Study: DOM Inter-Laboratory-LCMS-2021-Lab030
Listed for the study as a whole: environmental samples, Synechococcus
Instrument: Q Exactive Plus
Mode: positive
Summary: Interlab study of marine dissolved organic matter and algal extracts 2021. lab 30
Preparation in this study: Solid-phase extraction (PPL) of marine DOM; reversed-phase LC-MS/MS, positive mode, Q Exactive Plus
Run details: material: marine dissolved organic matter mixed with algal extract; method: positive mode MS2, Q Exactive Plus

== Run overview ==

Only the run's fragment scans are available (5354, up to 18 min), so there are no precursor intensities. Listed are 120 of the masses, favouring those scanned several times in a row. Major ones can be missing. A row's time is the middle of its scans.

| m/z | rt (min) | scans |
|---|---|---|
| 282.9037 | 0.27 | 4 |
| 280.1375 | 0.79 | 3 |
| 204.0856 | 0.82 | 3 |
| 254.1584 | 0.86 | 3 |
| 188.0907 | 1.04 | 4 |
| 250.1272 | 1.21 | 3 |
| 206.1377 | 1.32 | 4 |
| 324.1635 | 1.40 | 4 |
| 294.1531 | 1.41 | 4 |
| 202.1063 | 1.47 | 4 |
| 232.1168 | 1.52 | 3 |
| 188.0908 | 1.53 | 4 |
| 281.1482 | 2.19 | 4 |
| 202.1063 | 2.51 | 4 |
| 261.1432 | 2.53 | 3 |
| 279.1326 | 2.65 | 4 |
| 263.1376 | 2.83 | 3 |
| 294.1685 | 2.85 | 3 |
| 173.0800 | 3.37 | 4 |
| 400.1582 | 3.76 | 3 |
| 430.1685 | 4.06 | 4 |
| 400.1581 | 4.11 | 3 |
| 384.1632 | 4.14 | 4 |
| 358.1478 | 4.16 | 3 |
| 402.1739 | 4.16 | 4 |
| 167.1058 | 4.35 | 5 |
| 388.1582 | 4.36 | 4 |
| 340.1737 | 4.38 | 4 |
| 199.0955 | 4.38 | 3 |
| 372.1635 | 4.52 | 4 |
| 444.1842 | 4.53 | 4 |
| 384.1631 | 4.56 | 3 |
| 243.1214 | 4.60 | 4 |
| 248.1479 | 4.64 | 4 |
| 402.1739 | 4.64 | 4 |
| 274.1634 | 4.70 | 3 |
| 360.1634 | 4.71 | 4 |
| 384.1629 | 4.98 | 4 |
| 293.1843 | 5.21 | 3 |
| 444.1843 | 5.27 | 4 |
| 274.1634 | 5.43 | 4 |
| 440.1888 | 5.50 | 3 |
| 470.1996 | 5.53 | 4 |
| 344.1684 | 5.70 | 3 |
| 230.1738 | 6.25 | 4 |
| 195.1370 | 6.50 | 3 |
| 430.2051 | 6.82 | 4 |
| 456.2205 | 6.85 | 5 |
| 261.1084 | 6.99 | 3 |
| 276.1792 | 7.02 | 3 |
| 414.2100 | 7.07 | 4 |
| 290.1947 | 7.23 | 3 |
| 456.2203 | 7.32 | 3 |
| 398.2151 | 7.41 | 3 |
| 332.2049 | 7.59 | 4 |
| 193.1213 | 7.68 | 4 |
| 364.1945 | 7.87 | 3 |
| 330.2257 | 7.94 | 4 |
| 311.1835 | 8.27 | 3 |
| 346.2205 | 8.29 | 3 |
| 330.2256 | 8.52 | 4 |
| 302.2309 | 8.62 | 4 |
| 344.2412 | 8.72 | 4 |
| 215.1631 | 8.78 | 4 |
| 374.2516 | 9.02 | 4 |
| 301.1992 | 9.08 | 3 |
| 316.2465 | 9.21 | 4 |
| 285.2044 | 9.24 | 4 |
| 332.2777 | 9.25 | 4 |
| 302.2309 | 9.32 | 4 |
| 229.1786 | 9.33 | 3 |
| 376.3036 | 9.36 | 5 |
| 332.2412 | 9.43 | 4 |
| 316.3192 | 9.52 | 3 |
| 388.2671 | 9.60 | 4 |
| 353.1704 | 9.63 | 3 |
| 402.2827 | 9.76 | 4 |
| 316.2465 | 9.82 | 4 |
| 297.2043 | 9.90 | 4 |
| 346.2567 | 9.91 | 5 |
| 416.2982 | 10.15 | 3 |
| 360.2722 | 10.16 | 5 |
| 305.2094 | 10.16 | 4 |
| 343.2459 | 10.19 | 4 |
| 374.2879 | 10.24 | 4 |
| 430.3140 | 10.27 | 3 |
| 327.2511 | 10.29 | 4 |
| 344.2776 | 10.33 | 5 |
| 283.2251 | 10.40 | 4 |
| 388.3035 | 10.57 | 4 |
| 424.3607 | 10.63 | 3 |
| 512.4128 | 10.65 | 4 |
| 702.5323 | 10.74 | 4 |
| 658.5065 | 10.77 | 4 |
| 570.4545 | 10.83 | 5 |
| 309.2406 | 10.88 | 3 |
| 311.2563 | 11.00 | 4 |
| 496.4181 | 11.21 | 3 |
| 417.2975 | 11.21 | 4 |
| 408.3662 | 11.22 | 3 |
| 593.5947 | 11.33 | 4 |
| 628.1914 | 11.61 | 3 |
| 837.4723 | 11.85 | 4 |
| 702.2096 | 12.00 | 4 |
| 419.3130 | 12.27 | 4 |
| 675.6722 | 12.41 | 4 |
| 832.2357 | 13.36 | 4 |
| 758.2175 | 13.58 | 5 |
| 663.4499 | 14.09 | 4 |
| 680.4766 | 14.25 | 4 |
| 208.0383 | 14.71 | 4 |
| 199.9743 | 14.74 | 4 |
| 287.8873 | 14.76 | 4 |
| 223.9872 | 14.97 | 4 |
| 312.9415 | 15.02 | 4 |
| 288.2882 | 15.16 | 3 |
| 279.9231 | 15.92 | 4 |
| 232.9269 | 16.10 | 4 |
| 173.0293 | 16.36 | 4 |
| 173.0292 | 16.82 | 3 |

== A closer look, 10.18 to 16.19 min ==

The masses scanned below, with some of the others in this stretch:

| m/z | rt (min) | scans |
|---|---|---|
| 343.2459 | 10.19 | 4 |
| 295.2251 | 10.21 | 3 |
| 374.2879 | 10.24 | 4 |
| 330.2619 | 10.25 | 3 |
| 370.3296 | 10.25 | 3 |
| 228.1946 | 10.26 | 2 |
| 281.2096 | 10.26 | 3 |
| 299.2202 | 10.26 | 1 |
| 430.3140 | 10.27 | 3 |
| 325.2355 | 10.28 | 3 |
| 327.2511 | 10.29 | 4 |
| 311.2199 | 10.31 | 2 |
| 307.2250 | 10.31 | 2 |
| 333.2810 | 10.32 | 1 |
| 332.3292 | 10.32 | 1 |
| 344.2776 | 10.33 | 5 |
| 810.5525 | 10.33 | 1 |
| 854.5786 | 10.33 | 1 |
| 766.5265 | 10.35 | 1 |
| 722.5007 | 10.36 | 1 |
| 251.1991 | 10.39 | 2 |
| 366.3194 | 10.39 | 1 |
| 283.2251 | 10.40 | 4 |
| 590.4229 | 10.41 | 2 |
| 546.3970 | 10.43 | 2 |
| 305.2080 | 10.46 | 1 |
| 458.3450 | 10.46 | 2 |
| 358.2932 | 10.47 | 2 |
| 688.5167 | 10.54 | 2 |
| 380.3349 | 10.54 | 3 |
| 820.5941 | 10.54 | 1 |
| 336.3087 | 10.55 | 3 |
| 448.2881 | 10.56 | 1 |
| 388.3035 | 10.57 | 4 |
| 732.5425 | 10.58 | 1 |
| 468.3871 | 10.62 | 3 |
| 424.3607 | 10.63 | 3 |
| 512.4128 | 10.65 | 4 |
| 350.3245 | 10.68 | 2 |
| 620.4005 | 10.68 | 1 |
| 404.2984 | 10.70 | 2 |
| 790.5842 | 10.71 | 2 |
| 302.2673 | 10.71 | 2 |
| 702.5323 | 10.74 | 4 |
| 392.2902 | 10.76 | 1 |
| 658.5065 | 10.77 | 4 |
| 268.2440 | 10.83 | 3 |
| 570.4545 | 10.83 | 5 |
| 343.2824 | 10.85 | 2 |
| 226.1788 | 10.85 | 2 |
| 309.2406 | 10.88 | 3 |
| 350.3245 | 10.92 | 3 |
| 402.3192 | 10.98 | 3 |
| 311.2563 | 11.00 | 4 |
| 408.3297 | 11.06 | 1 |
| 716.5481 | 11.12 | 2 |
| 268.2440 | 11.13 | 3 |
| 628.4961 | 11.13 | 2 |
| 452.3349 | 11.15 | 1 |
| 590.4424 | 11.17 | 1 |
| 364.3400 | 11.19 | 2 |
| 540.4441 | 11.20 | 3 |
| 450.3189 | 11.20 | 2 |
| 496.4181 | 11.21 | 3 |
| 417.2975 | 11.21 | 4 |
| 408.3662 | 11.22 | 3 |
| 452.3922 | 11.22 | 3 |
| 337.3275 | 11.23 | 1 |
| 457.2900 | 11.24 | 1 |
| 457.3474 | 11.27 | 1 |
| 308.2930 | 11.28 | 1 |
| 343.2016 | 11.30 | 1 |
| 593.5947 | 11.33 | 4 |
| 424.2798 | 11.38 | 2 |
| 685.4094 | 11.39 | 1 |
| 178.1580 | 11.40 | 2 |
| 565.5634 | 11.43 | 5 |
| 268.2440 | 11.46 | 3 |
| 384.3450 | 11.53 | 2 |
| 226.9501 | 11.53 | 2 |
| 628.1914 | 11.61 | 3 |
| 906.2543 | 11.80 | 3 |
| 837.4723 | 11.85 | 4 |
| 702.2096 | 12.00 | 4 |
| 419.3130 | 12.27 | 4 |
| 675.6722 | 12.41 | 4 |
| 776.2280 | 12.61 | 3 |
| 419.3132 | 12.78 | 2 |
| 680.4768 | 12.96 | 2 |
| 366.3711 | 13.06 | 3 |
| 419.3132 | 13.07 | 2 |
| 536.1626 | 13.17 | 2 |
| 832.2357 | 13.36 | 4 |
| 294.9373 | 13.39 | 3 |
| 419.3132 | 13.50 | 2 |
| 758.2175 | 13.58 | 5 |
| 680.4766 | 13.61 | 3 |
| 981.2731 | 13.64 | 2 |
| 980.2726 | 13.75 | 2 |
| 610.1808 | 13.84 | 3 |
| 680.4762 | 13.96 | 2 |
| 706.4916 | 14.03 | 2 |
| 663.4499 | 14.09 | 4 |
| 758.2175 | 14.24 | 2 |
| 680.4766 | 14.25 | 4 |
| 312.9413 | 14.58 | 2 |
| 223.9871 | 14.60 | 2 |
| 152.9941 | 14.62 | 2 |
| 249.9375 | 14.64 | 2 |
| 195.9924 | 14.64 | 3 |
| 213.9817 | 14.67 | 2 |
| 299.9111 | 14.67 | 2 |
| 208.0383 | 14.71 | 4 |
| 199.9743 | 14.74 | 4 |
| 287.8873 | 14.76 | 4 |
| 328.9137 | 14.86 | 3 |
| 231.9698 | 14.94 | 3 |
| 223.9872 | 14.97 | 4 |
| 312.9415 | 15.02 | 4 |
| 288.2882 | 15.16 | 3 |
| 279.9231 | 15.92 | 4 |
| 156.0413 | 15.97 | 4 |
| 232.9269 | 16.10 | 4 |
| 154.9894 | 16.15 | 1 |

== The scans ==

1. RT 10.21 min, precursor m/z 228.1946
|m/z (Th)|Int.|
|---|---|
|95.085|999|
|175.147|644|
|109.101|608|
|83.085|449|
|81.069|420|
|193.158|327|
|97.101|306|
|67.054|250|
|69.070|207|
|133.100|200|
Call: The ion is C13H26NO2+.
Peak assignments: m/z 193.158 C13H21O+ (loss of H2O + NH3); m/z 175.147 C13H19+ (loss of 2 H2O + NH3); m/z 133.100 C10H13+; m/z 109.101 C8H13+ (loss of C5H13NO2); m/z 97.101 C7H13+ (loss of C6H13NO2); m/z 95.085 C7H11+ (loss of C6H15NO2); m/z 83.085 C6H11+ (loss of C7H15NO2); m/z 81.069 C6H9+ (loss of C7H17NO2); m/z 69.070 C5H9+ (loss of C8H17NO2); m/z 67.054 C5H7+ (loss of C8H19NO2)

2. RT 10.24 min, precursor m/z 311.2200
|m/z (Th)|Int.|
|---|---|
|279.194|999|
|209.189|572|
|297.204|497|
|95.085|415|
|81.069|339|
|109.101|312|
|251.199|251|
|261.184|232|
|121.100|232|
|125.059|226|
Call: The ion is C18H31O4+.
Peak assignments: m/z 297.204 C17H29O4+ (loss of CH2); m/z 279.194 C17H27O3+ (loss of CH4O); m/z 261.184 C17H25O2+; m/z 251.199 C16H27O2+ (loss of C2H4O2); m/z 209.189 C14H25O+ (loss of C4H6O3); m/z 125.059 C7H9O2+ (loss of C11H22O2); m/z 121.100 C9H13+ (loss of C9H18O4); m/z 109.101 C8H13+; m/z 95.085 C7H11+; m/z 81.069 C6H9+

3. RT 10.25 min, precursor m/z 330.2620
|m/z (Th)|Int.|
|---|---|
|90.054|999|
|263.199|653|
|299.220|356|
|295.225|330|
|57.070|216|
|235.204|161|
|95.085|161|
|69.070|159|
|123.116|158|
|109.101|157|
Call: The ion is C18H36NO4+.
Peak assignments: m/z 299.220 C17H31O4+ (loss of CH5N); m/z 295.225 C18H31O3+ (loss of H2O + NH3); m/z 263.199 C17H27O2+; m/z 235.204 C16H27O+; m/z 123.116 C9H15+; m/z 109.101 C8H13+; m/z 95.085 C7H11+; m/z 90.054 C3H8NO2+; m/z 69.070 C5H9+; m/z 57.070 C4H9+

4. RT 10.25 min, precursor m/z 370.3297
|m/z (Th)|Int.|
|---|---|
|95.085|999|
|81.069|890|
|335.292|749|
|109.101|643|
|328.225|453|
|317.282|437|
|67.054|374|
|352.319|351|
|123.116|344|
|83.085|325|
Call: Ion C22H44NO3+, likely [M+H]+ of C22H43NO3; structure open.
Peak assignments: m/z 352.319 C22H42NO2+ (loss of H2O); m/z 335.292 C22H39O2+ (loss of H2O + NH3); m/z 317.282 C22H37O+ (loss of 2 H2O + NH3); m/z 123.116 C9H15+; m/z 109.101 C8H13+; m/z 95.085 C7H11+; m/z 83.085 C6H11+; m/z 81.069 C6H9+; m/z 67.054 C5H7+

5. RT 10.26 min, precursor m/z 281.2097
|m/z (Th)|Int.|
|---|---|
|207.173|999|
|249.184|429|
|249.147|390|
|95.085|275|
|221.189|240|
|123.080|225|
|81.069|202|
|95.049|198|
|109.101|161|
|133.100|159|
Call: The ion is C17H29O3+.
Peak assignments: m/z 249.184 C16H25O2+ (loss of CH4O); m/z 221.189 C15H25O+ (loss of C2H4O2); m/z 207.173 C14H23O+ (loss of C3H6O2); m/z 133.100 C10H13+ (loss of C7H16O3); m/z 123.080 C8H11O+ (loss of C9H18O2); m/z 109.101 C8H13+ (loss of C9H16O3); m/z 95.085 C7H11+ (loss of C10H18O3); m/z 95.049 C6H7O+ (loss of C11H22O2); m/z 81.069 C6H9+

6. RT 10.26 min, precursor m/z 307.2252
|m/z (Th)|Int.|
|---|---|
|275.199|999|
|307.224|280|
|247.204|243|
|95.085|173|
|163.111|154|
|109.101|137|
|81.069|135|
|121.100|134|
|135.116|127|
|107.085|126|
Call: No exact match. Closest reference: FA 18:2;O3 ([M+H-2H2O]+ 293.2111), shifted by +14.0157 (+CH2). 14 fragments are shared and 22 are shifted. That gives C19H31O3+. Reads as one more CH2 (methylated form or homolog). The scaffold is a hypothesis.
Peak assignments: m/z 307.224 precursor; m/z 275.199 C18H27O2+ (loss of CH4O); m/z 247.204 C17H27O+ (loss of C2H4O2); m/z 163.111 C11H15O+ (loss of C8H16O2); m/z 135.116 C10H15+ (loss of C9H16O3); m/z 121.100 C9H13+ (loss of C10H18O3); m/z 109.101 C8H13+ (loss of C11H18O3); m/z 107.085 C8H11+; m/z 95.085 C7H11+; m/z 81.069 C6H9+

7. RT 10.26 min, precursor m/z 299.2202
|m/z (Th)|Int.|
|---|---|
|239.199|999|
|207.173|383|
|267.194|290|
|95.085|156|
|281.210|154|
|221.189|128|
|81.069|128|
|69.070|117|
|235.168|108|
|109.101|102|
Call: The ion is C17H31O4+.
Peak assignments: m/z 281.210 C17H29O3+ (loss of H2O); m/z 267.194 C16H27O3+ (loss of CH4O); m/z 239.199 C15H27O2+ (loss of C2H4O2); m/z 235.168 C15H23O2+; m/z 221.189 C15H25O+ (loss of C2H6O3); m/z 207.173 C14H23O+ (loss of C3H8O3); m/z 109.101 C8H13+ (loss of C9H18O4); m/z 95.085 C7H11+; m/z 81.069 C6H9+; m/z 69.070 C5H9+

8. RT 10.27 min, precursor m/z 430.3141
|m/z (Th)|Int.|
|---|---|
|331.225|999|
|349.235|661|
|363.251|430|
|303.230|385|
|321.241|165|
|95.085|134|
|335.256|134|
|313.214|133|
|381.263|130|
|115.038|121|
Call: Ion C23H44NO6+, likely [M+NH4]+ of C23H40O6; structure open.
Peak assignments: m/z 363.251 C22H35O4+; m/z 349.235 C21H33O4+; m/z 335.256 C21H35O3+; m/z 331.225 C21H31O3+; m/z 321.241 C20H33O3+; m/z 313.214 C21H29O2+; m/z 303.230 C20H31O2+; m/z 115.038 C5H7O3+; m/z 95.085 C7H11+

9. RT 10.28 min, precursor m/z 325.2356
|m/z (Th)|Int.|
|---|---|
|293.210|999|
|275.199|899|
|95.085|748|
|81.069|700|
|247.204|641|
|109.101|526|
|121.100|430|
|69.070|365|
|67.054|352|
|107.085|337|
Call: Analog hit: FA 18:2;O3 | [M+H-H2O]+ | delta +14.0157 | +CH2. (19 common, 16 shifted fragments) Ion formula C19H33O4+. The link is tentative.
Peak assignments: m/z 293.210 C18H29O3+ (loss of CH4O); m/z 275.199 C18H27O2+; m/z 121.100 C9H13+; m/z 109.101 C8H13+; m/z 107.085 C8H11+; m/z 95.085 C7H11+; m/z 81.069 C6H9+; m/z 69.070 C5H9+; m/z 67.054 C5H7+

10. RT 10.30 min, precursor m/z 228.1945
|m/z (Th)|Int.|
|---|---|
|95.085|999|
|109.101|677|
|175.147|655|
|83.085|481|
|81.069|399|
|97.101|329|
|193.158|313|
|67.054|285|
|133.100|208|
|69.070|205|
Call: The ion is C13H26NO2+.
Peak assignments: m/z 193.158 C13H21O+ (loss of H2O + NH3); m/z 175.147 C13H19+ (loss of 2 H2O + NH3); m/z 133.100 C10H13+; m/z 109.101 C8H13+ (loss of C5H13NO2); m/z 97.101 C7H13+ (loss of C6H13NO2); m/z 95.085 C7H11+ (loss of C6H15NO2); m/z 83.085 C6H11+ (loss of C7H15NO2); m/z 81.069 C6H9+ (loss of C7H17NO2); m/z 69.070 C5H9+ (loss of C8H17NO2); m/z 67.054 C5H7+ (loss of C8H19NO2)

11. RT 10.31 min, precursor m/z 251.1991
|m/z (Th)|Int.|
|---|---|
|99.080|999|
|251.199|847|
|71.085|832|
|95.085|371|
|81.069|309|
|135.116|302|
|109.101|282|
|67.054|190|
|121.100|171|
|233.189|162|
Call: The ion is C16H27O2+.
Peak assignments: m/z 251.199 precursor; m/z 233.189 C16H25O+ (loss of H2O); m/z 135.116 C10H15+ (loss of C6H12O2); m/z 121.100 C9H13+ (loss of C7H14O2); m/z 109.101 C8H13+ (loss of C8H14O2); m/z 99.080 C6H11O+ (loss of C10H16O); m/z 95.085 C7H11+ (loss of C9H16O2); m/z 81.069 C6H9+ (loss of C10H18O2); m/z 71.085 C5H11+ (loss of C11H16O2); m/z 67.054 C5H7+ (loss of C11H20O2)

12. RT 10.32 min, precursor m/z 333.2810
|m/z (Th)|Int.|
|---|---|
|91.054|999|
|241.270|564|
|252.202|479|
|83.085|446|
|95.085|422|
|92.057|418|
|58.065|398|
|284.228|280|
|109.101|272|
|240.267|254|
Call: The ion is C18H38NO4+. What was isolated is the M+1 isotope of that ion.

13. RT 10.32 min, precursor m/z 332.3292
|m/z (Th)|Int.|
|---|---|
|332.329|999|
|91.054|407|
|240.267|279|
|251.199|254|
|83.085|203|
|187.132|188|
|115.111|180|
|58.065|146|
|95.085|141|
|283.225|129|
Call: The ion is C23H42N+.

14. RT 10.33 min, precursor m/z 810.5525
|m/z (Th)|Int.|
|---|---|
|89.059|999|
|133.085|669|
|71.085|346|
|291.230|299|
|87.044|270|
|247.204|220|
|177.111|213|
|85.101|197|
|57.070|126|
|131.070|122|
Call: Tentatively CCCCCCCCCc1ccc(OCCOCCOCCOCCOCCOCCOCCOCCOCCOCCOCCOCCOCCO)cc1 or a related isomer (C41H76O14, [M+NH4]+).
Peak assignments: m/z 291.230 C19H31O2+; m/z 247.204 C17H27O+; m/z 177.111 C8H17O4+; m/z 133.085 C6H13O3+; m/z 131.070 C6H11O3+; m/z 89.059 C4H9O2+; m/z 87.044 C4H7O2+; m/z 85.101 C6H13+; m/z 71.085 C5H11+; m/z 57.070 C4H9+
Structure candidates for C41H76O14 [M+NH4]+, most likely first: CCCCCCCCCc1ccc(OCCOCCOCCOCCOCCOCCOCCOCCOCCOCCOCCOCCOCCO)cc1 (23%); CCCCCCC(C)(C)c1ccc(OCCOCCOCCOCCOCCOCCOCCOCCOCCOCCOCCOCCOCCO)cc1 (5%); CCC(C)CCC(CC)c1ccc(OCCOCCOCCOCCOCCOCCOCCOCCOCCOCCOCCOCCOCCO)cc1 (5%); CCCCCC(C)(CC)c1ccc(OCCOCCOCCOCCOCCOCCOCCOCCOCCOCCOCCOCCOCCO)cc1 (3%); none of these (64%)

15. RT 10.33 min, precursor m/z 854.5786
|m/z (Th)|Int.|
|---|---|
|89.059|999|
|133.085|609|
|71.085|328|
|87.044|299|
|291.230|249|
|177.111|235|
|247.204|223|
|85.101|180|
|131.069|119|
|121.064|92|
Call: Tentatively CCCCCCCCCc1ccc(OCCOCCOCCOCCOCCOCCOCCOCCOCCOCCOCCOCCOCCOCCO)cc1 or a related isomer (C43H80O15, [M+NH4]+).
Peak assignments: m/z 291.230 C19H31O2+; m/z 247.204 C17H27O+; m/z 177.111 C8H17O4+; m/z 133.085 C6H13O3+; m/z 131.069 C6H11O3+; m/z 121.064 C8H9O+; m/z 89.059 C4H9O2+; m/z 87.044 C4H7O2+; m/z 85.101 C6H13+; m/z 71.085 C5H11+
Structure candidates for C43H80O15 [M+NH4]+, most likely first: CCCCCCCCCc1ccc(OCCOCCOCCOCCOCCOCCOCCOCCOCCOCCOCCOCCOCCOCCO)cc1 (33%); CCC(C)CCC(CC)c1ccc(OCCOCCOCCOCCOCCOCCOCCOCCOCCOCCOCCOCCOCCOCCO)cc1 (6%); CCCCCCC(C)(C)c1ccc(OCCOCCOCCOCCOCCOCCOCCOCCOCCOCCOCCOCCOCCOCCO)cc1 (4%); none of these (57%)

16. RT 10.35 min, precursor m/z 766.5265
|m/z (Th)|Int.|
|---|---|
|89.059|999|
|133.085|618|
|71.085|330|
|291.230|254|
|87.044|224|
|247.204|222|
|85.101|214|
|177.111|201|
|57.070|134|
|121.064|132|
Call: Tentatively CCCCCCCCCc1ccc(OCCOCCOCCOCCOCCOCCOCCOCCOCCOCCOCCOCCO)cc1 or a related isomer (C39H72O13, [M+NH4]+).
Peak assignments: m/z 291.230 C19H31O2+; m/z 247.204 C17H27O+; m/z 177.111 C8H17O4+; m/z 133.085 C6H13O3+; m/z 121.064 C8H9O+; m/z 89.059 C4H9O2+; m/z 87.044 C4H7O2+; m/z 85.101 C6H13+; m/z 71.085 C5H11+; m/z 57.070 C4H9+
Structure candidates for C39H72O13 [M+NH4]+, most likely first: CCCCCCCCCc1ccc(OCCOCCOCCOCCOCCOCCOCCOCCOCCOCCOCCOCCO)cc1 (33%); CCCCCCC(C)(C)c1ccc(OCCOCCOCCOCCOCCOCCOCCOCCOCCOCCOCCOCCO)cc1 (4%); none of these (63%)

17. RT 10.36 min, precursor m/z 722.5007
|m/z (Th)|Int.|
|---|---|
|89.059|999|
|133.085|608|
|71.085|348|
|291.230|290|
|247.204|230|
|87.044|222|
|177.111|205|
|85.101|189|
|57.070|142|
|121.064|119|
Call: Tentatively CCCCCCCCCc1ccc(OCCOCCOCCOCCOCCOCCOCCOCCOCCOCCOCCO)cc1 or a related isomer (C37H68O12, [M+NH4]+).
Peak assignments: m/z 291.230 C19H31O2+; m/z 247.204 C17H27O+; m/z 177.111 C8H17O4+; m/z 133.085 C6H13O3+; m/z 121.064 C8H9O+; m/z 89.059 C4H9O2+; m/z 87.044 C4H7O2+; m/z 85.101 C6H13+; m/z 71.085 C5H11+; m/z 57.070 C4H9+
Structure candidates for C37H68O12 [M+NH4]+, most likely first: CCCCCCCCCc1ccc(OCCOCCOCCOCCOCCOCCOCCOCCOCCOCCOCCO)cc1 (37%); CCCCCCC(C)(C)c1ccc(OCCOCCOCCOCCOCCOCCOCCOCCOCCOCCOCCO)cc1 (11%); CCC(C)CCC(CC)c1ccc(OCCOCCOCCOCCOCCOCCOCCOCCOCCOCCOCCO)cc1 (6%); none of these (46%)

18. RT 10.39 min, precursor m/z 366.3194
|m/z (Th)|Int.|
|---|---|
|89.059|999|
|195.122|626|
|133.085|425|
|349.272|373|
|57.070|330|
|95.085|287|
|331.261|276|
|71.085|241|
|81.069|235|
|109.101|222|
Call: Tentative composition C19H44NO5+.
Peak assignments: m/z 195.122 C8H19O5+ (loss of C11H25N); m/z 109.101 C8H13+; m/z 95.085 C7H11+; m/z 81.069 C6H9+; m/z 71.085 C5H11+; m/z 57.070 C4H9+

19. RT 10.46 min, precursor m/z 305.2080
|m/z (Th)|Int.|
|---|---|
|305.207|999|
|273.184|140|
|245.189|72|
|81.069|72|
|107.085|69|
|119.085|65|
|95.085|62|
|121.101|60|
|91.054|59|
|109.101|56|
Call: Tentative composition C17H30NaO3+.
Peak assignments: m/z 305.207 precursor; m/z 245.189 C17H25O+; m/z 121.101 C9H13+ (loss of C8H17NaO3); m/z 119.085 C9H11+; m/z 109.101 C8H13+ (loss of C9H17NaO3); m/z 107.085 C8H11+ (loss of C9H19NaO3); m/z 95.085 C7H11+; m/z 91.054 C7H7+; m/z 81.069 C6H9+

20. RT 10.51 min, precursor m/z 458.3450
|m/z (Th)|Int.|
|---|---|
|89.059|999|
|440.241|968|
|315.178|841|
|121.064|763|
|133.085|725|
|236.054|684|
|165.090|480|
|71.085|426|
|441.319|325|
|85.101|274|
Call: Tentatively CCCCCCCCCc1ccc(OCCOCCOCCOCCOCCO)cc1 or a related isomer (C25H44O6, [M+NH4]+).
Peak assignments: m/z 441.319 C25H45O6+ (loss of NH3); m/z 315.178 C16H27O6+ (loss of C9H21N); m/z 165.090 C10H13O2+; m/z 121.064 C8H9O+; m/z 85.101 C6H13+; m/z 71.085 C5H11+
Structure candidates for C25H44O6 [M+NH4]+, most likely first: CCCCCCCCCc1ccc(OCCOCCOCCOCCOCCO)cc1 (14%); CCCCCCC(C)(C)c1ccc(OCCOCCOCCOCCOCCO)cc1 (7%); none of these (79%)

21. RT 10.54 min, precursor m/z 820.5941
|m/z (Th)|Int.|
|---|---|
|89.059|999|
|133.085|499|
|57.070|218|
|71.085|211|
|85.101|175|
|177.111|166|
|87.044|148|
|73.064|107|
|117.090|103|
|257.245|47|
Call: Ion C40H86NO15+, likely [M+NH4]+ of C40H82O15; structure open.
Peak assignments: m/z 257.245 C16H33O2+; m/z 177.111 C8H17O4+; m/z 133.085 C6H13O3+; m/z 117.090 C6H13O2+; m/z 89.059 C4H9O2+; m/z 87.044 C4H7O2+; m/z 85.101 C6H13+; m/z 73.064 C4H9O+; m/z 71.085 C5H11+; m/z 57.070 C4H9+
Structure candidates for C40H82O15 [M+NH4]+, most likely first: CCCCCCCCCCCCOCCOCCOCCOCCOCCOCCOCCOCCOCCOCCOCCOCCOCCOCCO (42%); none of these (58%)

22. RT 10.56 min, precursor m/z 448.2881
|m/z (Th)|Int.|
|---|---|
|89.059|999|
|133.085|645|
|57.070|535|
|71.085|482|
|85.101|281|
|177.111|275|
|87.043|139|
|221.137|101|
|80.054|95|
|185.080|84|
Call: Tentative composition C22H42NO8+.
Peak assignments: m/z 221.137 C10H21O5+; m/z 185.080 C9H13O4+; m/z 177.111 C8H17O4+; m/z 133.085 C6H13O3+; m/z 89.059 C4H9O2+; m/z 87.043 C4H7O2+; m/z 85.101 C6H13+; m/z 71.085 C5H11+; m/z 57.070 C4H9+

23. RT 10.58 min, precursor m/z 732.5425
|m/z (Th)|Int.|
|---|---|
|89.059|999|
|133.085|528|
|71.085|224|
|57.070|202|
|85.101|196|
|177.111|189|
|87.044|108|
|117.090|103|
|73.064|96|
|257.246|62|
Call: Tentatively CCCCCCCCCCCCOCCOCCOCCOCCOCCOCCOCCOCCOCCOCCOCCOCCO or a related isomer (C36H74O13, [M+NH4]+). Likely class: Organooxygen compounds.
Peak assignments: m/z 257.246 C16H33O2+; m/z 177.111 C8H17O4+; m/z 133.085 C6H13O3+; m/z 117.090 C6H13O2+; m/z 89.059 C4H9O2+; m/z 87.044 C4H7O2+; m/z 85.101 C6H13+; m/z 73.064 C4H9O+; m/z 71.085 C5H11+; m/z 57.070 C4H9+

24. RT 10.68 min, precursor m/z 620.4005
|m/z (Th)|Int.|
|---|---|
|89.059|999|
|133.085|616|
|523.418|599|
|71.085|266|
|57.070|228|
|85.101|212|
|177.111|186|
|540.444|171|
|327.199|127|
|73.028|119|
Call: Tentatively CCCCCCCCCCCCCCOCCOCCOCCOCCOCCOCCOCCOS(=O)(=O)O or a related isomer (C28H58O11S, [M+NH4]+). Likely class: Organic sulfuric acids and derivatives.
Peak assignments: m/z 523.418 C28H59O8+ (loss of H3NO3S); m/z 327.199 C14H31O8+; m/z 177.111 C8H17O4+; m/z 133.085 C6H13O3+; m/z 89.059 C4H9O2+; m/z 85.101 C6H13+; m/z 73.028 C3H5O2+; m/z 71.085 C5H11+; m/z 57.070 C4H9+

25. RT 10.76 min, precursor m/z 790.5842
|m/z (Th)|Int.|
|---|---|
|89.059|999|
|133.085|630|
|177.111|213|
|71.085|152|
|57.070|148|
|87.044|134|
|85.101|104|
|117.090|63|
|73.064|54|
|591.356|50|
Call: Ion C39H84NO14+, likely [M+NH4]+ of C39H80O14; structure open.
Peak assignments: m/z 591.356 C26H55O14+ (loss of C13H29N); m/z 177.111 C8H17O4+; m/z 133.085 C6H13O3+; m/z 117.090 C6H13O2+; m/z 89.059 C4H9O2+; m/z 87.044 C4H7O2+; m/z 85.101 C6H13+; m/z 73.064 C4H9O+; m/z 71.085 C5H11+; m/z 57.070 C4H9+
Structure candidates for C39H80O14 [M+NH4]+, most likely first: CCCCCCCCCCCCCOCCOCCOCCOCCOCCOCCOCCOCCOCCOCCOCCOCCOCCO (26%); CC(C)CCCCCCCCCCOCCOCCOCCOCCOCCOCCOCCOCCOCCOCCOCCOCCOCCO (5%); none of these (69%)

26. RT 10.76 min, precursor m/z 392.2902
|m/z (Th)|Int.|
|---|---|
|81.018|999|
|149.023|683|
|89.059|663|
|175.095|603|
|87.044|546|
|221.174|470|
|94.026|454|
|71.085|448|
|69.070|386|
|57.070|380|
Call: Fragments with one fitting formula: 89.059 C4H9O2+, 87.044 C4H7O2+, 71.085 C5H11+, 69.070 C5H9+, 57.070 C4H9+. Formula candidates: C20H43NO4P+, score 0.17.

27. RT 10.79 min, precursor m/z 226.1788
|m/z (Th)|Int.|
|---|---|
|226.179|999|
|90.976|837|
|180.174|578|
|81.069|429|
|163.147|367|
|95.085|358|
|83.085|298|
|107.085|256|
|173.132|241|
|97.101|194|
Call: Tentative composition C13H24NO2+.
Peak assignments: m/z 226.179 precursor; m/z 180.174 C12H22N+ (loss of CH2O2); m/z 173.132 C13H17+ (loss of 2 H2O + NH3); m/z 163.147 C12H19+ (loss of CH5NO2); m/z 107.085 C8H11+ (loss of C5H13NO2); m/z 97.101 C7H13+ (loss of C6H11NO2); m/z 95.085 C7H11+ (loss of C6H13NO2); m/z 83.085 C6H11+ (loss of C7H13NO2); m/z 81.069 C6H9+ (loss of C7H15NO2)

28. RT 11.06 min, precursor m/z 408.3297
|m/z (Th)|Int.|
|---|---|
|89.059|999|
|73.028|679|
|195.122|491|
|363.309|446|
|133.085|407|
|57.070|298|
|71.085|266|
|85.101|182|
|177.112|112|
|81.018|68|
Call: Tentatively 2-[2-[2-(2-dodecoxyethoxy)ethoxy]ethoxy]ethyl formate, CCCCCCCCCCCCOCCOCCOCCOCCOC=O or a related isomer (C21H42O6, [M+NH4]+).
Peak assignments: m/z 363.309 C20H43O5+ (loss of CH3NO); m/z 195.122 C8H19O5+; m/z 85.101 C6H13+; m/z 73.028 C3H5O2+; m/z 71.085 C5H11+; m/z 57.070 C4H9+

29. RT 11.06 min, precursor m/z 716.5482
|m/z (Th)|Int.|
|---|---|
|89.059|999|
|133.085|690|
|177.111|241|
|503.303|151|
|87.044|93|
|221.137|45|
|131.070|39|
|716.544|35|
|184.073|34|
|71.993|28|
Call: Ion C36H78NO12+, likely [M+NH4]+ of C36H74O12; structure open.
Peak assignments: m/z 716.544 precursor; m/z 503.303 C22H47O12+; m/z 221.137 C10H21O5+; m/z 177.111 C8H17O4+; m/z 133.085 C6H13O3+; m/z 89.059 C4H9O2+; m/z 87.044 C4H7O2+
Structure candidates for C36H74O12 [M+NH4]+, most likely first: CCCCCCCCCCCCCCOCCOCCOCCOCCOCCOCCOCCOCCOCCOCCOCCO (46%); none of these (54%)

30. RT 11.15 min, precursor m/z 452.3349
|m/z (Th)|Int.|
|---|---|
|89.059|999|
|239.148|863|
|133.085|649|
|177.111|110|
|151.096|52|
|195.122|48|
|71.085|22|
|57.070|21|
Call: Tentative composition C26H46NO5+. This spectrum alone may not be enough to confirm it.
Peak assignments: m/z 195.122 C8H19O5+; m/z 151.096 C6H15O4+
Structure candidates for C26H42O5 [M+NH4]+, most likely first: CC(C)C1=CC2=C(CC1)C1(C)CCCC(C)(C(=O)OCCOCCOCCO)C1CC2 (25%); C=CC1(C)CCC2C(=CCC3C(C)(C(=O)OCCOCCOCCO)CCCC23C)C1 (11%); none of these (64%)

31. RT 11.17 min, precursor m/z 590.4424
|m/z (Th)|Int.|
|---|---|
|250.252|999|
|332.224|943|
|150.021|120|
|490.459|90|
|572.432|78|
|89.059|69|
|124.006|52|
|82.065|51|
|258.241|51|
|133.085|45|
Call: Ion C32H64NO6S+, likely [M+H]+ of C32H63NO6S; structure open.
Peak assignments: m/z 572.432 C32H62NO5S+ (loss of H2O); m/z 490.459 C32H60NO2+; m/z 332.224 C17H34NO3S+; m/z 258.241 C15H32NO2+; m/z 250.252 C17H32N+; m/z 150.021 C4H8NO3S+; m/z 124.006 C2H6NO3S+; m/z 82.065 C5H8N+
Structure candidates, most likely first: CC(C)CCCCCCCCCC=CC(O)C(CS(=O)(=O)O)NC(=O)C(O)CCCCCCCCCCC(C)C as [M+H]+ (44%); CCCCCCCCCCCCC=CC(O)C(CS(=O)(=O)O)NC(=O)C(O)CCCCCCCCCCCCC as [M+H]+ (10%); RIF-1, CC(C)CCCCCCCCCCC(O)C(=O)NC(CS(=O)(=O)O)C(O)CC(O)CCCCCCCCCC(C)C as [M+H-H2O]+ (3%); none of these (43%)

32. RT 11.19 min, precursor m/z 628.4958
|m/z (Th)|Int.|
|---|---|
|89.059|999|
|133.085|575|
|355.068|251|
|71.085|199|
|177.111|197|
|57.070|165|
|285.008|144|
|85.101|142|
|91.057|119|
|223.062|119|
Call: Ion C32H70NO10+, likely [M+NH4]+ of C32H66O10; structure open.
Peak assignments: m/z 177.111 C8H17O4+; m/z 133.085 C6H13O3+; m/z 89.059 C4H9O2+; m/z 85.101 C6H13+; m/z 71.085 C5H11+; m/z 57.070 C4H9+

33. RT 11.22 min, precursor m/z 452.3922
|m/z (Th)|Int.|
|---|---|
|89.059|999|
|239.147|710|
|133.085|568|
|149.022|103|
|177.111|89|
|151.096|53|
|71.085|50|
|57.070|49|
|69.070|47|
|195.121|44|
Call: Likely CCCCCCCCCCCCCCOCCOCCOCCOCCOCCO or a close isomer (C24H50O6, [M+NH4]+). Likely class: Organooxygen compounds.
Peak assignments: m/z 239.147 C10H23O6+; m/z 195.121 C8H19O5+; m/z 151.096 C6H15O4+; m/z 71.085 C5H11+; m/z 69.070 C5H9+; m/z 57.070 C4H9+

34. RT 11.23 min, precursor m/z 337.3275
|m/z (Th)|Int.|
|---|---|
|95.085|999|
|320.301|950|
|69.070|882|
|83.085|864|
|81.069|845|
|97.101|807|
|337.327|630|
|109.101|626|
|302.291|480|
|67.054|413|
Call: Probably FA 22:2 amide, C22H41NO, as [M+H]+. What was isolated is the M+1 isotope of that ion.

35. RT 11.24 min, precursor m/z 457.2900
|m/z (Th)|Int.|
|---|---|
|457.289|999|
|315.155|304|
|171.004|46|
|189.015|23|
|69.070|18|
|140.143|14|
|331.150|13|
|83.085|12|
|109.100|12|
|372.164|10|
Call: Ion C26H42NaO5+, likely [M+Na]+ of C26H42O5; structure open.
Peak assignments: m/z 457.289 precursor; m/z 331.150 C17H24NaO5+ (loss of C9H18); m/z 315.155 C17H24NaO4+ (loss of C9H18O); m/z 189.015 C8H6NaO4+; m/z 83.085 C6H11+; m/z 69.070 C5H9+

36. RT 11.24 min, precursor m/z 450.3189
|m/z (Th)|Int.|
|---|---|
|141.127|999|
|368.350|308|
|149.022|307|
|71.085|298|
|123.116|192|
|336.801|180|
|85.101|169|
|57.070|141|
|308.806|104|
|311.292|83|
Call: The ion is C26H44NO5+. A better scan would help confirm this.
Peak assignments: m/z 311.292 C20H39O2+ (loss of C6H5NO3); m/z 149.022 C8H5O3+; m/z 141.127 C9H17O+; m/z 123.116 C9H15+; m/z 85.101 C6H13+; m/z 71.085 C5H11+; m/z 57.070 C4H9+

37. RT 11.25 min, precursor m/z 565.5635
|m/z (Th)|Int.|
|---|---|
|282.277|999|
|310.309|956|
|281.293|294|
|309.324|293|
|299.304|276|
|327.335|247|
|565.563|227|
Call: Likely N-[2-(hexadecanoylamino)ethyl]octadecanamide, CCCCCCCCCCCCCCCCCC(=O)NCCNC(=O)CCCCCCCCCCCCCCC or a close isomer (C36H72N2O2, [M+H]+).
Peak assignments: m/z 565.563 precursor; m/z 327.335 C20H43N2O+; m/z 310.309 C20H40NO+; m/z 309.324 C20H41N2+; m/z 299.304 C18H39N2O+; m/z 282.277 C18H36NO+; m/z 281.293 C18H37N2+

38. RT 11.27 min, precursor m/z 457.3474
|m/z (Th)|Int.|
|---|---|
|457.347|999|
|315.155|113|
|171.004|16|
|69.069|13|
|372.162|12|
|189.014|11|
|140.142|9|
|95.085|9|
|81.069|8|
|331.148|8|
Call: Appears at about the same time as scan 33, and the two masses fit one molecule, C24H50O6, as [M+NH4]+ there and [M+Na]+ here. So this ion is probably C24H50NaO6+.

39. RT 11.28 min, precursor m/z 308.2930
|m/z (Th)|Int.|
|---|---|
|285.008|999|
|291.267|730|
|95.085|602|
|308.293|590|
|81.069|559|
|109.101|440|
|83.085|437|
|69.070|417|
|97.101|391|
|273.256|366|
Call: The ion is C20H38NO+.
Peak assignments: m/z 308.293 precursor; m/z 291.267 C20H35O+ (loss of NH3); m/z 273.256 C20H33+ (loss of H2O + NH3); m/z 109.101 C8H13+ (loss of C12H25NO); m/z 97.101 C7H13+; m/z 95.085 C7H11+; m/z 83.085 C6H11+; m/z 81.069 C6H9+; m/z 69.070 C5H9+

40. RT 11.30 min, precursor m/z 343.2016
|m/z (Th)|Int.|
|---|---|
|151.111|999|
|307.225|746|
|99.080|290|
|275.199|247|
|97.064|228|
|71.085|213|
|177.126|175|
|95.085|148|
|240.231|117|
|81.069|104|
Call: Mass differences fit HCl to 307.225. Fragments with one fitting formula: 151.111 C10H15O+, 99.080 C6H11O+, 97.064 C6H9O+, 95.085 C7H11+, 81.069 C6H9+, 71.085 C5H11+.

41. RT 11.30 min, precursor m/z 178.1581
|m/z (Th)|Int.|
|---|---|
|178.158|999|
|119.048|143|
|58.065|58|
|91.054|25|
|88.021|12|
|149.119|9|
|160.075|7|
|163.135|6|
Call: Tentative composition C12H20N+.

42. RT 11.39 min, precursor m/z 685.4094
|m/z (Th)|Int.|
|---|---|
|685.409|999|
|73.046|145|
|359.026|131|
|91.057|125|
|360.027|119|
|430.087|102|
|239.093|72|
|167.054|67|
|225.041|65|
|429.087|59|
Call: Likely siloxane background ion.

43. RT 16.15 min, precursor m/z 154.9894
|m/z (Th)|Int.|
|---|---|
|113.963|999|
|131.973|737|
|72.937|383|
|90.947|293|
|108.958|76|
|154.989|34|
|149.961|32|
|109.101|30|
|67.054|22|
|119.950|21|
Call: Likely inorganic or metal-containing ion.

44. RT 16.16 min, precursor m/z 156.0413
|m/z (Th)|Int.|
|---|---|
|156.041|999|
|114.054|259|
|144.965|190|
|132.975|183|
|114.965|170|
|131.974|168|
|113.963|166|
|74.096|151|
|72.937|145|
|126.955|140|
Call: No annotation.

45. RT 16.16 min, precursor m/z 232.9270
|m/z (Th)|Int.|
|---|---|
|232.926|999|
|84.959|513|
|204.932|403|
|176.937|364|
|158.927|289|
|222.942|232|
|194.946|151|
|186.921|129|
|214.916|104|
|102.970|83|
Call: Likely inorganic or metal-containing ion.

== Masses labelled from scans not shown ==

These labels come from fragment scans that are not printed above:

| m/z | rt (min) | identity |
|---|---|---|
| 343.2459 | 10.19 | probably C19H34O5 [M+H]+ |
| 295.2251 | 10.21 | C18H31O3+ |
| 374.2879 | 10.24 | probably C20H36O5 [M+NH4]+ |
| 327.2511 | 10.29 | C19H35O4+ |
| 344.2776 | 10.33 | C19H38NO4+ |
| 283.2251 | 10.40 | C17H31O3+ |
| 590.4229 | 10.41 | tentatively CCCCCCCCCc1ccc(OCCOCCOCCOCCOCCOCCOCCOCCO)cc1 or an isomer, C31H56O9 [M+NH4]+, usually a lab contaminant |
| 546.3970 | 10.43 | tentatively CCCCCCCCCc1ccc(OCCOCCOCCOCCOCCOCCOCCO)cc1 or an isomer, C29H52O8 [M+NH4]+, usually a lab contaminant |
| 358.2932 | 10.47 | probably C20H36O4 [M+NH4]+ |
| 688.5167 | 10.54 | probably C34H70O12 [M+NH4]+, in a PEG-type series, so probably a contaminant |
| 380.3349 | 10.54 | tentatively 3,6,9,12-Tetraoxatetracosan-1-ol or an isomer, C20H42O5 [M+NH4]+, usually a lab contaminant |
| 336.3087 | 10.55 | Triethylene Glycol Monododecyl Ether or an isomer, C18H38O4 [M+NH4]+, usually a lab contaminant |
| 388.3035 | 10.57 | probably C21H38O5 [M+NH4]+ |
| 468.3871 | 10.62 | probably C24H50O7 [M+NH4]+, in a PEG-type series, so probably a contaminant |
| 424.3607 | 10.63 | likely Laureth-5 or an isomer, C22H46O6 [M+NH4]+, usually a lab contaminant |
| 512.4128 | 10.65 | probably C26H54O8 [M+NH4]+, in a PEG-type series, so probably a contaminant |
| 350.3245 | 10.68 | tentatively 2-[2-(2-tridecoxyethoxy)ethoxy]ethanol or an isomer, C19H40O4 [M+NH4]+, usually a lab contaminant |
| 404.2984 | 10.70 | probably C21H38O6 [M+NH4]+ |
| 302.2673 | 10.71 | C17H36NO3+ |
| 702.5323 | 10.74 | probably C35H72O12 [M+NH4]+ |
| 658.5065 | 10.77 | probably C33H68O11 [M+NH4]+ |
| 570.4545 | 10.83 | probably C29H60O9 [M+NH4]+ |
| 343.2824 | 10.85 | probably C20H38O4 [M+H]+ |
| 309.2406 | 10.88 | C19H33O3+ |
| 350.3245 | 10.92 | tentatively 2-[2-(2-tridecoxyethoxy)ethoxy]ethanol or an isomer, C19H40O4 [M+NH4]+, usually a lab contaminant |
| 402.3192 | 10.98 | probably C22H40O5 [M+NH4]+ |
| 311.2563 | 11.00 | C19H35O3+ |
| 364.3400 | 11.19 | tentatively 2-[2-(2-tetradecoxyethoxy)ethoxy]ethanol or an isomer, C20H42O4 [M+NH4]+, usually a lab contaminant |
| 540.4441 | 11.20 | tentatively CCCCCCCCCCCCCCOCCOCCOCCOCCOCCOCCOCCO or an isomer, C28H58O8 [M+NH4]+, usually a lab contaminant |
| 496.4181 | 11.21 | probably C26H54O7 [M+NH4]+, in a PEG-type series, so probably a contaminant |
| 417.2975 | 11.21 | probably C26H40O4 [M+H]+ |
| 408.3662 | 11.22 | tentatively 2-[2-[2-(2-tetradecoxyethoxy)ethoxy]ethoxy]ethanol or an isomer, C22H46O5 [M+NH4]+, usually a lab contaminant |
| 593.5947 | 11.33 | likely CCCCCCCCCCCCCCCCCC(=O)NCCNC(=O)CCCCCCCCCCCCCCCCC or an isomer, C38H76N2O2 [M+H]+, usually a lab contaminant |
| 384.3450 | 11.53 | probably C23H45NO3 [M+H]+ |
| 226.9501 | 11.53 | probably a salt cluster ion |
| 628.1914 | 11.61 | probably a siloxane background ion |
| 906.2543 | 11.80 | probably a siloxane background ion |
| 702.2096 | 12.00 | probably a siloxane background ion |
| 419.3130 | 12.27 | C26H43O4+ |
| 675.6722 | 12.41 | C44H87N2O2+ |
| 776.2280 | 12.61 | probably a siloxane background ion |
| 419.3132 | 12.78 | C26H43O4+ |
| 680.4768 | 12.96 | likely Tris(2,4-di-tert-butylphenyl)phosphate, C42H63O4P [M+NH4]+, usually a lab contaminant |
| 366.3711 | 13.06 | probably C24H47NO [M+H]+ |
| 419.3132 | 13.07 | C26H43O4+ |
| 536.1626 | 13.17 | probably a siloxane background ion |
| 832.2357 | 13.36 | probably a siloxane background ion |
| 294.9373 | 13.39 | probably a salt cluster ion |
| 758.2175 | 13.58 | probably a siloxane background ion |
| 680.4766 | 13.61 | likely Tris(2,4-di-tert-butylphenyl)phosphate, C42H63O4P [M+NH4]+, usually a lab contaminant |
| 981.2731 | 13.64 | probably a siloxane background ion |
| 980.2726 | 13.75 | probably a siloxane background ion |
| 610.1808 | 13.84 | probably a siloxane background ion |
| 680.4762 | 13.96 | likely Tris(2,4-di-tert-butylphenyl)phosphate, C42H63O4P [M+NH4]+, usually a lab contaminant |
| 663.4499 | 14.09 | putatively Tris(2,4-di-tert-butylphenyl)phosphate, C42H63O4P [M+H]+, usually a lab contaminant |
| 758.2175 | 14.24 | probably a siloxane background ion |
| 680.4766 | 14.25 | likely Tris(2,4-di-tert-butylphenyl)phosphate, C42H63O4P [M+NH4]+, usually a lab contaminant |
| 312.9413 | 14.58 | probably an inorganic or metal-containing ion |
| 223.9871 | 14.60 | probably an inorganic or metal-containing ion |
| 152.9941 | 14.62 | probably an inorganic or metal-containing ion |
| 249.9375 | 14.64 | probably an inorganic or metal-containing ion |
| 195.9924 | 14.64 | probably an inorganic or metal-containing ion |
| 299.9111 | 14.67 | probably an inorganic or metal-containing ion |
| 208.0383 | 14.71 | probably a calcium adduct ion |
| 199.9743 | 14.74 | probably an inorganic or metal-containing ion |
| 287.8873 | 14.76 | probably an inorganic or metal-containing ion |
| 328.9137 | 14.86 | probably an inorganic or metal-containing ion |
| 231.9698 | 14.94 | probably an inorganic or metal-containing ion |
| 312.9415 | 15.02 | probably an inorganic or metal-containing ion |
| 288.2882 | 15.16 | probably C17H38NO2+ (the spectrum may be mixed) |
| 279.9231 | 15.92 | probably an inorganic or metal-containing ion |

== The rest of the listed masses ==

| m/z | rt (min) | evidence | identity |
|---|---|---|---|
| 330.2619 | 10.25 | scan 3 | C18H36NO4+ |
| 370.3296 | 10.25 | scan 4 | probably C22H43NO3 [M+H]+ |
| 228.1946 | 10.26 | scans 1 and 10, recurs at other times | C13H26NO2+ (perhaps background, or a peak's tail) |
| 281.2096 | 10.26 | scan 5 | C17H29O3+ |
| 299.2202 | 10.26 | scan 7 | C17H31O4+ |
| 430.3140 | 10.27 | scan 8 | probably C23H40O6 [M+NH4]+ |
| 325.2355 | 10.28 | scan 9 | C19H33O4+ |
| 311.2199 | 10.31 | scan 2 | C18H31O4+ |
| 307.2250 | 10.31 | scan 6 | C19H31O3+ |
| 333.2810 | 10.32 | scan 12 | perhaps an isotope peak of C18H38NO4+ |
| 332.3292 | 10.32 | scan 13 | probably C23H42N+ |
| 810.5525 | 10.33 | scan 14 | tentatively CCCCCCCCCc1ccc(OCCOCCOCCOCCOCCOCCOCCOCCOCCOCCOCCOCCOCCO)cc1 or an isomer, C41H76O14 [M+NH4]+, usually a lab contaminant |
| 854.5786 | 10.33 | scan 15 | tentatively CCCCCCCCCc1ccc(OCCOCCOCCOCCOCCOCCOCCOCCOCCOCCOCCOCCOCCOCCO)cc1 or an isomer, C43H80O15 [M+NH4]+, usually a lab contaminant |
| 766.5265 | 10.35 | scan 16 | tentatively CCCCCCCCCc1ccc(OCCOCCOCCOCCOCCOCCOCCOCCOCCOCCOCCOCCO)cc1 or an isomer, C39H72O13 [M+NH4]+, usually a lab contaminant |
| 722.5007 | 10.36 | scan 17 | tentatively CCCCCCCCCc1ccc(OCCOCCOCCOCCOCCOCCOCCOCCOCCOCCOCCO)cc1 or an isomer, C37H68O12 [M+NH4]+, usually a lab contaminant |
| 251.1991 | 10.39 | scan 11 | C16H27O2+ |
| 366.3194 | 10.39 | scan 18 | tentatively C19H44NO5+ |
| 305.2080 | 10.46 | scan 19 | tentatively C17H30NaO3+ |
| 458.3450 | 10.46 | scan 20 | tentatively CCCCCCCCCc1ccc(OCCOCCOCCOCCOCCO)cc1 or an isomer, C25H44O6 [M+NH4]+, usually a lab contaminant |
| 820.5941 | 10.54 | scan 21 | probably C40H82O15 [M+NH4]+ |
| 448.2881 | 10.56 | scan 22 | tentatively C22H42NO8+ |
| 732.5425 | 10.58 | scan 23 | tentatively CCCCCCCCCCCCOCCOCCOCCOCCOCCOCCOCCOCCOCCOCCOCCOCCO or an isomer, C36H74O13 [M+NH4]+, usually a lab contaminant |
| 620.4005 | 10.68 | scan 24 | tentatively CCCCCCCCCCCCCCOCCOCCOCCOCCOCCOCCOCCOS(=O)(=O)O or an isomer, C28H58O11S [M+NH4]+, usually a lab contaminant |
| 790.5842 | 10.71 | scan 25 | probably C39H80O14 [M+NH4]+ |
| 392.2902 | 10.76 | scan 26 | unknown |
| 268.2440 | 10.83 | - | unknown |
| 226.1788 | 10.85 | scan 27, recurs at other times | tentatively C13H24NO2+ (perhaps background, or a peak's tail) |
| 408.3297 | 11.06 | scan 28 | tentatively 2-[2-[2-(2-dodecoxyethoxy)ethoxy]ethoxy]ethyl formate or an isomer, C21H42O6 [M+NH4]+, usually a lab contaminant |
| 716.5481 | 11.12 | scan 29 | probably C36H74O12 [M+NH4]+, in a PEG-type series, so probably a contaminant |
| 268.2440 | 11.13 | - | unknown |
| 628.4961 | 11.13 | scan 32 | probably C32H66O10 [M+NH4]+, in a PEG-type series, so probably a contaminant |
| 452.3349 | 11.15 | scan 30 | tentatively C26H46NO5+ |
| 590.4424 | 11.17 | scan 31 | probably C32H63NO6S [M+H]+ |
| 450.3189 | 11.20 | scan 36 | probably C26H44NO5+ |
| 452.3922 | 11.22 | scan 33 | likely CCCCCCCCCCCCCCOCCOCCOCCOCCOCCO or an isomer, C24H50O6 [M+NH4]+, usually a lab contaminant |
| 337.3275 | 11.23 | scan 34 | perhaps an isotope peak of C22H42NO+ |
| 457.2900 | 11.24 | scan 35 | probably C26H42O5 [M+Na]+ |
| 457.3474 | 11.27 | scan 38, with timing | probably [M+Na]+ of the molecule that gives 452.3922 (likely CCCCCCCCCCCCCCOCCOCCOCCOCCOCCO or an isomer), usually a lab contaminant |
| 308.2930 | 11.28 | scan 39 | C20H38NO+ |
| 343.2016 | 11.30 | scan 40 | unknown |
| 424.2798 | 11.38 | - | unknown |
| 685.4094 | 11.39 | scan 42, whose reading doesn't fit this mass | unknown |
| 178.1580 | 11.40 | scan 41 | tentatively C12H20N+ |
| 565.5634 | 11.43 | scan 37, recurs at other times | likely N-[2-(hexadecanoylamino)ethyl]octadecanamide or an isomer, C36H72N2O2 [M+H]+, usually a lab contaminant (perhaps background, or a peak's tail) |
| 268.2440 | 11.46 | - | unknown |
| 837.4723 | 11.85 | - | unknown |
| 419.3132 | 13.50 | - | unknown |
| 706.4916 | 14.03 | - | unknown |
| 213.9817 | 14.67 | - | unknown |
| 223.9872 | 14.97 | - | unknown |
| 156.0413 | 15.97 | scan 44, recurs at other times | unknown (perhaps background, or a peak's tail) |
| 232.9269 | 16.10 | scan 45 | probably an inorganic or metal-containing ion |
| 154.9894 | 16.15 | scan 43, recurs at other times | probably an inorganic or metal-containing ion (perhaps background, or a peak's tail) |

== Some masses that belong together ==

- At 11.22 min, 2 masses probably come from one molecule, likely CCCCCCCCCCCCCCOCCOCCOCCOCCOCCO or an isomer (C24H50O6), usually a lab contaminant: 452.3922 [M+NH4]+ and 457.3474 [M+Na]+.